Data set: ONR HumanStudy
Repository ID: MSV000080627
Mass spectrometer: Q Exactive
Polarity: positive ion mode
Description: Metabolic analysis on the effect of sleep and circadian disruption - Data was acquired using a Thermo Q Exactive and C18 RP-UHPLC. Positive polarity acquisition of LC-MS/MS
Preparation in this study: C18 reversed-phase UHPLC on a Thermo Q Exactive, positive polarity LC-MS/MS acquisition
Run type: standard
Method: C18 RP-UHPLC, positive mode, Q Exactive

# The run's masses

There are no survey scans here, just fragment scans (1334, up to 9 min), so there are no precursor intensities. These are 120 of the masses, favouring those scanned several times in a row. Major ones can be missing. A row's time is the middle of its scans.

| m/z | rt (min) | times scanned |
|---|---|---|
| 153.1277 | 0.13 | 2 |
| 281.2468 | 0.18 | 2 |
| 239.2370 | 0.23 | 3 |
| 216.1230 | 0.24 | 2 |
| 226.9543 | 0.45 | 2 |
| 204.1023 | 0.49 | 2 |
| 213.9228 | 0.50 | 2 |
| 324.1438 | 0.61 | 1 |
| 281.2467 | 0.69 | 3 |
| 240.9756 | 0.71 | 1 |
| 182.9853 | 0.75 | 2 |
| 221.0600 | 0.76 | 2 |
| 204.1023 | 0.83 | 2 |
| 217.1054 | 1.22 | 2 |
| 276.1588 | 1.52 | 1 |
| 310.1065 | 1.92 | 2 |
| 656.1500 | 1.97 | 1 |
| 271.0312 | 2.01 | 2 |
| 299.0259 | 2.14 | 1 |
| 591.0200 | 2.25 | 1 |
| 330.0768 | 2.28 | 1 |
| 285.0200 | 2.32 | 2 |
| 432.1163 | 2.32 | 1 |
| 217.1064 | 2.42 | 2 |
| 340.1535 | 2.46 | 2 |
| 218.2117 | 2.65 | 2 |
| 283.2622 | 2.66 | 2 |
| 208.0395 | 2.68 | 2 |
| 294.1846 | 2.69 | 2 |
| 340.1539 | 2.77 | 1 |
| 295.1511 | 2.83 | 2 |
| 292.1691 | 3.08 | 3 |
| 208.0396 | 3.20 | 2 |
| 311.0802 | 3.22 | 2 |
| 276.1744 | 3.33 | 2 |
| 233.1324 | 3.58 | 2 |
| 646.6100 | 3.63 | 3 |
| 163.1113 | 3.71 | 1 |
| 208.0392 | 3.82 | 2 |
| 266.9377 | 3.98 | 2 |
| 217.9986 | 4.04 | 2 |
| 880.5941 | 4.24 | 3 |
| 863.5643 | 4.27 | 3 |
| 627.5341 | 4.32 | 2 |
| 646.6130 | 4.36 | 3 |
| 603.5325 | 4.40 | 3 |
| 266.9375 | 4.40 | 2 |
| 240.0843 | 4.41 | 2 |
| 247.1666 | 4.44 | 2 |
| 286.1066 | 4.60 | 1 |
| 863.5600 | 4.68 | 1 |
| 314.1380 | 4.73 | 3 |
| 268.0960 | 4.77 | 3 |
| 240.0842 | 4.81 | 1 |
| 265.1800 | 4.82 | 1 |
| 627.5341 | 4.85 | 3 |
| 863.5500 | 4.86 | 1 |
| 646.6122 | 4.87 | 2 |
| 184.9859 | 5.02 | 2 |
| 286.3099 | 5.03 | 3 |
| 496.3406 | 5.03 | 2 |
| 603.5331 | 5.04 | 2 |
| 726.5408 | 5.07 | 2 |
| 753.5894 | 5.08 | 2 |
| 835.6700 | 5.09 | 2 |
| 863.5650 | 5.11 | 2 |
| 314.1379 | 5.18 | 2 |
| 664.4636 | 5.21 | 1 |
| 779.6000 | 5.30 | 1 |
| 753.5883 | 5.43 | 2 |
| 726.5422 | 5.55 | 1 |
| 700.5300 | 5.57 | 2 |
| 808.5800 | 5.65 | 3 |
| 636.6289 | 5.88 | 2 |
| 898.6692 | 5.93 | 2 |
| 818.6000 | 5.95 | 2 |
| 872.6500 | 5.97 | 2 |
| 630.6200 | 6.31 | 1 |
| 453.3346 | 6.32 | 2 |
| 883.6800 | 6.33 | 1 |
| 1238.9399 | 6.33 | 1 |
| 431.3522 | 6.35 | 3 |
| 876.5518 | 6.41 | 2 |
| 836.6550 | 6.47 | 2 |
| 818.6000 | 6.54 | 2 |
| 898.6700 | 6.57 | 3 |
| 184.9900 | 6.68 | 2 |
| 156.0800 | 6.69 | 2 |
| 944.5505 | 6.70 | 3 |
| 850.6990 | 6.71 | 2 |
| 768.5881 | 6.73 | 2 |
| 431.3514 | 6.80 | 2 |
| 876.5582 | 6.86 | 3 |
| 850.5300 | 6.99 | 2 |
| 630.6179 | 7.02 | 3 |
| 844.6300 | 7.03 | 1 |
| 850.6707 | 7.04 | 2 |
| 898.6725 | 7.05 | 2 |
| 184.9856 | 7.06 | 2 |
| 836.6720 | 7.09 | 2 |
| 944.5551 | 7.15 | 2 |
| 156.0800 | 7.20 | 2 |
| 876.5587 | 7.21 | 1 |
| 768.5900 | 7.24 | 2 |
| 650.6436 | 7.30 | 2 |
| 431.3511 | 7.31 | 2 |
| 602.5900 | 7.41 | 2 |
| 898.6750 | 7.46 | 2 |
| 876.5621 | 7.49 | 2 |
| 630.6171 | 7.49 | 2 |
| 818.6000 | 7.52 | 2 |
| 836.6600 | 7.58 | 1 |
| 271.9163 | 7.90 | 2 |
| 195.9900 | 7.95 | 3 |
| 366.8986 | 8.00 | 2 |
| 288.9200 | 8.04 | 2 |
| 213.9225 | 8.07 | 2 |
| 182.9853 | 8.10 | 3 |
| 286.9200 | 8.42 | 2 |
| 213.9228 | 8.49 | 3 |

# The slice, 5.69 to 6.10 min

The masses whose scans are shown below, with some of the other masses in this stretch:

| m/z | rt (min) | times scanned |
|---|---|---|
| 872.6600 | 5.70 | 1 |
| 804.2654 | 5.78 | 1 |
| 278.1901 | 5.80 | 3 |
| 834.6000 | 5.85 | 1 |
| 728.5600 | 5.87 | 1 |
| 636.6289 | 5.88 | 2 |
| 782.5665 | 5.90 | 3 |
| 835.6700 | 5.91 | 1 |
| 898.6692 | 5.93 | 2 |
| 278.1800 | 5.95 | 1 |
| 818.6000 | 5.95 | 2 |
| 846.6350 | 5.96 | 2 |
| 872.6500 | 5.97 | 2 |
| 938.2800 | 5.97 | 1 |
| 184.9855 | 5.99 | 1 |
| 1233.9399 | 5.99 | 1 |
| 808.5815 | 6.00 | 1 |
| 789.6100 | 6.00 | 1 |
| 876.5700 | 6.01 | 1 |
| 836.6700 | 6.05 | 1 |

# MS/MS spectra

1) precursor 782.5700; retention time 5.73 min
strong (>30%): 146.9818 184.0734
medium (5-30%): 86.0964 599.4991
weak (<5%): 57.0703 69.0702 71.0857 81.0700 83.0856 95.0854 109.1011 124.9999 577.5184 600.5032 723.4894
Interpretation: Ion formula C42H82NNaO8P+; adduct and structure open. Estimated probability 0.95.
Peak formulas, by exact mass: 86.0964: C5H12N+; 146.9818: C2H5NaO4P+

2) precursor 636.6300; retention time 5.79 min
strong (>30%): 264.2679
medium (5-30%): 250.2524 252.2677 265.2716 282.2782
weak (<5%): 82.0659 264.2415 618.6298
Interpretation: Cer 18:1;O2/23:0, C41H81NO3, [M+H]+; ceramide by its class-specific fragments.
Peak formulas, by exact mass: 82.0659: C5H8N+; 250.2524: C17H32N+; 252.2677: C17H34N+; 264.2679: C18H34N+; 282.2782: C18H36NO+

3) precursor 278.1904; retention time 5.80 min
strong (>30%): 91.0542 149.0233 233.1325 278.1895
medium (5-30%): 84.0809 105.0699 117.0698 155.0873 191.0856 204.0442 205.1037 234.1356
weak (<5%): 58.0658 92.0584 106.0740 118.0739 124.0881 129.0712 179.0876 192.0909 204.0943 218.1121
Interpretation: Ion formula C20H24N+; adduct and structure open. Estimated probability 1.00. Likely class: Dibenzocycloheptenes.
Peak formulas, by exact mass: 58.0658: C3H8N+; 84.0809: C5H10N+ loss of C15H14; 91.0542: C7H7+ loss of C13H17N; 105.0699: C8H9+ loss of C12H15N; 117.0698: C9H9+ loss of C11H15N; 129.0712: C10H9+ loss of C10H15N; 191.0856: C15H11+ loss of C5H13N; 233.1325: C18H17+ loss of C2H7N; 278.1895: C20H24N+ precursor

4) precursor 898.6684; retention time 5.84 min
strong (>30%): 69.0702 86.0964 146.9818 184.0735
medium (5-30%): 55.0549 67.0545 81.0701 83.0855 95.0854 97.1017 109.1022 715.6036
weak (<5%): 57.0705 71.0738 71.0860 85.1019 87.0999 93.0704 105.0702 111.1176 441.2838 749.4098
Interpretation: Low-mass fragments fit 109.1022 C8H13+, 97.1017 C7H13+, 86.0964 C5H12N+, 83.0855 C6H11+, 81.0701 C6H9+, 69.0702 C5H9+, 67.0545 C5H7+, 55.0549 C4H7+. No confident formula. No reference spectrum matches.

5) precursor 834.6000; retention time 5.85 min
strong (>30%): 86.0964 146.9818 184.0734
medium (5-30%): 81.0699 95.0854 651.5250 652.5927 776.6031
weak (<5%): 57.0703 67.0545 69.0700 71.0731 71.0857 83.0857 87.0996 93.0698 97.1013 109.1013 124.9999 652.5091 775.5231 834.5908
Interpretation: Ion C46H86NNaO8P+, likely [M+Na]+ of C46H86NO8P; structure open. Estimated probability 0.83. Likely class: Glycerophospholipids.
Peak formulas, by exact mass: 67.0545: C5H7+; 81.0699: C6H9+; 86.0964: C5H12N+; 95.0854: C7H11+; 146.9818: C2H5NaO4P+; 834.5908: C46H86NNaO8P+ precursor

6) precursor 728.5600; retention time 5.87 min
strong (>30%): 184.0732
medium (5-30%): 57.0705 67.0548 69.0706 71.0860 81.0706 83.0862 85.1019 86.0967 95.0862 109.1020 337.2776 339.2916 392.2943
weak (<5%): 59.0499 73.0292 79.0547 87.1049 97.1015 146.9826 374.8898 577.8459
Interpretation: Best ion formula, uncertain: C41H79NO7P+. Estimated probability 0.84.
Peak formulas, by exact mass: 57.0705: C4H9+; 59.0499: C3H7O+; 67.0548: C5H7+; 69.0706: C5H9+; 71.0860: C5H11+; 73.0292: C3H5O2+; 79.0547: C6H7+; 81.0706: C6H9+; 83.0862: C6H11+; 85.1019: C6H13+; 86.0967: C5H12N+; 95.0862: C7H11+; 97.1015: C7H13+; 109.1020: C8H13+; 146.9826: C4H4O4P+; 184.0732: C5H15NO4P+

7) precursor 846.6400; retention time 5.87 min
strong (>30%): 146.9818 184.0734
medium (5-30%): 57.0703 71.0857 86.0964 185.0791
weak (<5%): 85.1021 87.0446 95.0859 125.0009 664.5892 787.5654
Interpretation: Best ion formula, uncertain: C48H90NNaO7P+. Another ion of the same compound would help confirm this. Estimated probability 0.78.
Peak formulas, by exact mass: 57.0703: C4H9+; 71.0857: C5H11+; 86.0964: C5H12N+; 146.9818: C2H5NaO4P+

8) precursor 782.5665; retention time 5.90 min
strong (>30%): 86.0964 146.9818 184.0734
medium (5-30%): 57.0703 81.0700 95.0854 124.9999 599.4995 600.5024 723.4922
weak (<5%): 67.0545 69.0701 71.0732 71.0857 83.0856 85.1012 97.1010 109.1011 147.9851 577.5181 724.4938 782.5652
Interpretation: Ion formula C42H82NNaO8P+; adduct and structure open. Estimated probability 0.95.
Peak formulas, by exact mass: 57.0703: C4H9+; 67.0545: C5H7+; 71.0857: C5H11+; 81.0700: C6H9+; 83.0856: C6H11+; 86.0964: C5H12N+; 95.0854: C7H11+; 109.1011: C8H13+; 146.9818: C2H5NaO4P+; 723.4922: C39H73NaO8P+ loss of C3H9N; 782.5652: C42H82NNaO8P+ precursor

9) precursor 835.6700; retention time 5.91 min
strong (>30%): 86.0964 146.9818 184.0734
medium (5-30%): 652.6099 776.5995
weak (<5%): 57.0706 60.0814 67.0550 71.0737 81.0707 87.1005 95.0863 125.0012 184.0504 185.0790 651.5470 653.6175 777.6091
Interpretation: Best ion formula, uncertain: C47H93N2NaO6P+. Estimated probability 0.86. Likely class: Sphingolipids. A better scan would help confirm this.
Peak formulas, by exact mass: 86.0964: C5H12N+; 146.9818: C2H5NaO4P+; 776.5995: C44H84NNaO6P+ loss of C3H9N

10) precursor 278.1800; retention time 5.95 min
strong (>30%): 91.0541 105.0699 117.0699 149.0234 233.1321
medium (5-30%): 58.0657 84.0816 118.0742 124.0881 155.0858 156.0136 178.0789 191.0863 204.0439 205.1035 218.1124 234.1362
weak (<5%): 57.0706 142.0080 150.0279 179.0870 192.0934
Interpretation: Low-mass fragments fit 84.0816 C5H10N+, 58.0657 C3H8N+. Possible markers: 84.0816 (lysine or pipecolate immonium). No confident formula. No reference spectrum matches.

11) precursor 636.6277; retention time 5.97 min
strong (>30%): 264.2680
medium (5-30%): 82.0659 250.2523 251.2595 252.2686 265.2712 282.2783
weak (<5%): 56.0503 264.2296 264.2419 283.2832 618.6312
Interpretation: Cer 18:1;O2/23:0, C41H81NO3, [M+H]+; ceramide by its class-specific fragments.
Peak formulas, by exact mass: 82.0659: C5H8N+; 250.2523: C17H32N+; 252.2686: C17H34N+; 264.2680: C18H34N+; 282.2783: C18H36NO+

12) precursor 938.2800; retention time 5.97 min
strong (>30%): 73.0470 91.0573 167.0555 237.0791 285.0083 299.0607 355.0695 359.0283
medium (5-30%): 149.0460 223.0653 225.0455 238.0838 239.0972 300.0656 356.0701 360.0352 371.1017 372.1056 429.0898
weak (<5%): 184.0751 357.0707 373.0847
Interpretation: Reads as siloxane background ion. Estimated probability 0.95.

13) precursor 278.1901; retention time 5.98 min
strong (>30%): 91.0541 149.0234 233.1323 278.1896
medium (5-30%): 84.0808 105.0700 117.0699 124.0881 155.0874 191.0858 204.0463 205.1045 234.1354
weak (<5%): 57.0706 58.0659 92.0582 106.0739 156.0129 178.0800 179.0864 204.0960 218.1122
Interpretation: Ion formula C20H24N+; adduct and structure open. Estimated probability 1.00. Likely class: Dibenzocycloheptenes.
Peak formulas, by exact mass: 58.0659: C3H8N+; 84.0808: C5H10N+ loss of C15H14; 91.0541: C7H7+ loss of C13H17N; 105.0700: C8H9+ loss of C12H15N; 117.0699: C9H9+ loss of C11H15N; 191.0858: C15H11+ loss of C5H13N; 233.1323: C18H17+ loss of C2H7N; 278.1896: C20H24N+ precursor

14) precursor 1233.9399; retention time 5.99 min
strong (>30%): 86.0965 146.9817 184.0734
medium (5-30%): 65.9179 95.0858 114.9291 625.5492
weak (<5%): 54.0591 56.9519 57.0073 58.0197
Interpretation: Low-mass fragments fit 95.0858 C7H11+, 86.0965 C5H12N+. No confident formula. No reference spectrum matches.

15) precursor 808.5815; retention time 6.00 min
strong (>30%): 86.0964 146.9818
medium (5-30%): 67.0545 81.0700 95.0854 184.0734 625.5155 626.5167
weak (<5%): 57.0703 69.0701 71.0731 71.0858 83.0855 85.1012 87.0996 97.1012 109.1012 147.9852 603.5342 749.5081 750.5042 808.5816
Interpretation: Best ion formula, uncertain: C44H84NNaO8P+. Estimated probability 0.77. Likely class: Glycerophospholipids.
Peak formulas, by exact mass: 57.0703: C4H9+; 67.0545: C5H7+; 71.0858: C5H11+; 81.0700: C6H9+; 86.0964: C5H12N+; 95.0854: C7H11+; 109.1012: C8H13+; 146.9818: C2H5NaO4P+; 749.5081: C41H75NaO8P+ loss of C3H9N; 808.5816: C44H84NNaO8P+ precursor

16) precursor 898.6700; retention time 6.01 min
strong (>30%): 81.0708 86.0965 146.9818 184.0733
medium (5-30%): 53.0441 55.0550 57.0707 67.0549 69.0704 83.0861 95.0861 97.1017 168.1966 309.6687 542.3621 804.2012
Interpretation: Low-mass fragments fit 97.1017 C7H13+, 95.0861 C7H11+, 86.0965 C5H12N+, 83.0861 C6H11+, 81.0708 C6H9+, 69.0704 C5H9+, 67.0549 C5H7+, 57.0707 C4H9+, 55.0550 C4H7+. No confident formula. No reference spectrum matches.

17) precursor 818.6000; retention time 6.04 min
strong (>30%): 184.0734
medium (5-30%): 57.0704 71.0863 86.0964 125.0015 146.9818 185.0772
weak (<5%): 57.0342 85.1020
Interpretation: A weak lead: PC 36:2;O2, C44H84NO10P, [M+H]+. Estimated probability 0.62.
Peak formulas, by exact mass: 57.0704: C4H9+; 71.0863: C5H11+; 85.1020: C6H13+; 86.0964: C5H12N+; 184.0734: C5H15NO4P+

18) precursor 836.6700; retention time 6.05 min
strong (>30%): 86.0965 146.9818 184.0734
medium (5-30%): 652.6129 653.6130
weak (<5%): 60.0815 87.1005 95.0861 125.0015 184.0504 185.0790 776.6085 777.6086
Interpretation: Ion formula C47H93N2NaO6P+; adduct and structure open. The selected precursor is its M+1 isotope peak. Estimated probability 0.91.

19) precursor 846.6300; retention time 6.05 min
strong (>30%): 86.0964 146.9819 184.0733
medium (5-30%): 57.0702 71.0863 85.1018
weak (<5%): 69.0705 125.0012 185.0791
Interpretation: Best ion formula, uncertain: C48H90NNaO7P+. Estimated probability 0.85. Likely class: Glycerophospholipids. Another ion of the same compound would help confirm this.
Peak formulas, by exact mass: 57.0702: C4H9+; 71.0863: C5H11+; 85.1018: C6H13+; 86.0964: C5H12N+; 146.9819: C2H5NaO4P+

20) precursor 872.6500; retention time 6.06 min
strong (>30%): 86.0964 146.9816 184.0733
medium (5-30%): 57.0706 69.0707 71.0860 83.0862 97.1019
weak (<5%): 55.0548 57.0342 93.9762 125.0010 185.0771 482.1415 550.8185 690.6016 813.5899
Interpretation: Best ion formula, uncertain: C50H92NNaO7P+. Another ion of the same compound would help confirm this. Estimated probability 0.78.
Peak formulas, by exact mass: 55.0548: C4H7+; 57.0706: C4H9+; 69.0707: C5H9+; 71.0860: C5H11+; 83.0862: C6H11+; 86.0964: C5H12N+; 97.1019: C7H13+; 146.9816: C2H5NaO4P+

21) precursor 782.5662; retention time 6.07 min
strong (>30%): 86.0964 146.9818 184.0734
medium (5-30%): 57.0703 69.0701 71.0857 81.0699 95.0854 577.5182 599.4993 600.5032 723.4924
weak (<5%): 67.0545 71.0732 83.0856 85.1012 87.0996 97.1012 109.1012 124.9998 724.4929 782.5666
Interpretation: Ion formula C42H82NNaO8P+; adduct and structure open. Estimated probability 0.95. Likely class: Glycerophospholipids.
Peak formulas, by exact mass: 57.0703: C4H9+; 67.0545: C5H7+; 69.0701: C5H9+; 71.0857: C5H11+; 81.0699: C6H9+; 83.0856: C6H11+; 86.0964: C5H12N+; 95.0854: C7H11+; 109.1012: C8H13+; 146.9818: C2H5NaO4P+; 723.4924: C39H73NaO8P+ loss of C3H9N; 782.5666: C42H82NNaO8P+ precursor

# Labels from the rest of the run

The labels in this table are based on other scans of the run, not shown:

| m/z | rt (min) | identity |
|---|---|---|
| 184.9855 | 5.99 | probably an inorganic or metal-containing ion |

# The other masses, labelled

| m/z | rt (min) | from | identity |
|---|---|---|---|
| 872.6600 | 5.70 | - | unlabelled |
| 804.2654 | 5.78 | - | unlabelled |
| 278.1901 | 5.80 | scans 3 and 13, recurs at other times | C20H24N+ (perhaps background, or a peak's tail) |
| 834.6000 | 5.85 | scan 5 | probably C46H86NO8P [M+Na]+ |
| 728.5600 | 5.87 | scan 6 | tentatively C41H79NO7P+ |
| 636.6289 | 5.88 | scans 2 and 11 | Cer 18:1;O2/23:0, C41H81NO3 [M+H]+ |
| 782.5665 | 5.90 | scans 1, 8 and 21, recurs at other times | C42H82NNaO8P+ (perhaps background, or a peak's tail) |
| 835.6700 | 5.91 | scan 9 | tentatively C47H93N2NaO6P+ |
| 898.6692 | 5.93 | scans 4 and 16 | unlabelled |
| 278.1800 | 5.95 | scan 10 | unlabelled |
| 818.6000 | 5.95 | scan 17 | tentatively PC 36:2;O2, C44H84NO10P [M+H]+ |
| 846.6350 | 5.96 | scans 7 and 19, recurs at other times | tentatively C48H90NNaO7P+ (perhaps background, or a peak's tail) |
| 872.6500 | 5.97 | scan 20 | tentatively C50H92NNaO7P+ |
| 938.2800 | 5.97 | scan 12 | probably a siloxane background ion |
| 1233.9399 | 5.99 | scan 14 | unlabelled |
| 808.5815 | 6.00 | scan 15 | tentatively C44H84NNaO8P+ |
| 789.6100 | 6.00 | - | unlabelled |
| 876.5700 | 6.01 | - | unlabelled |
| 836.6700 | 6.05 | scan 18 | perhaps an isotope peak of C47H93N2NaO6P+ |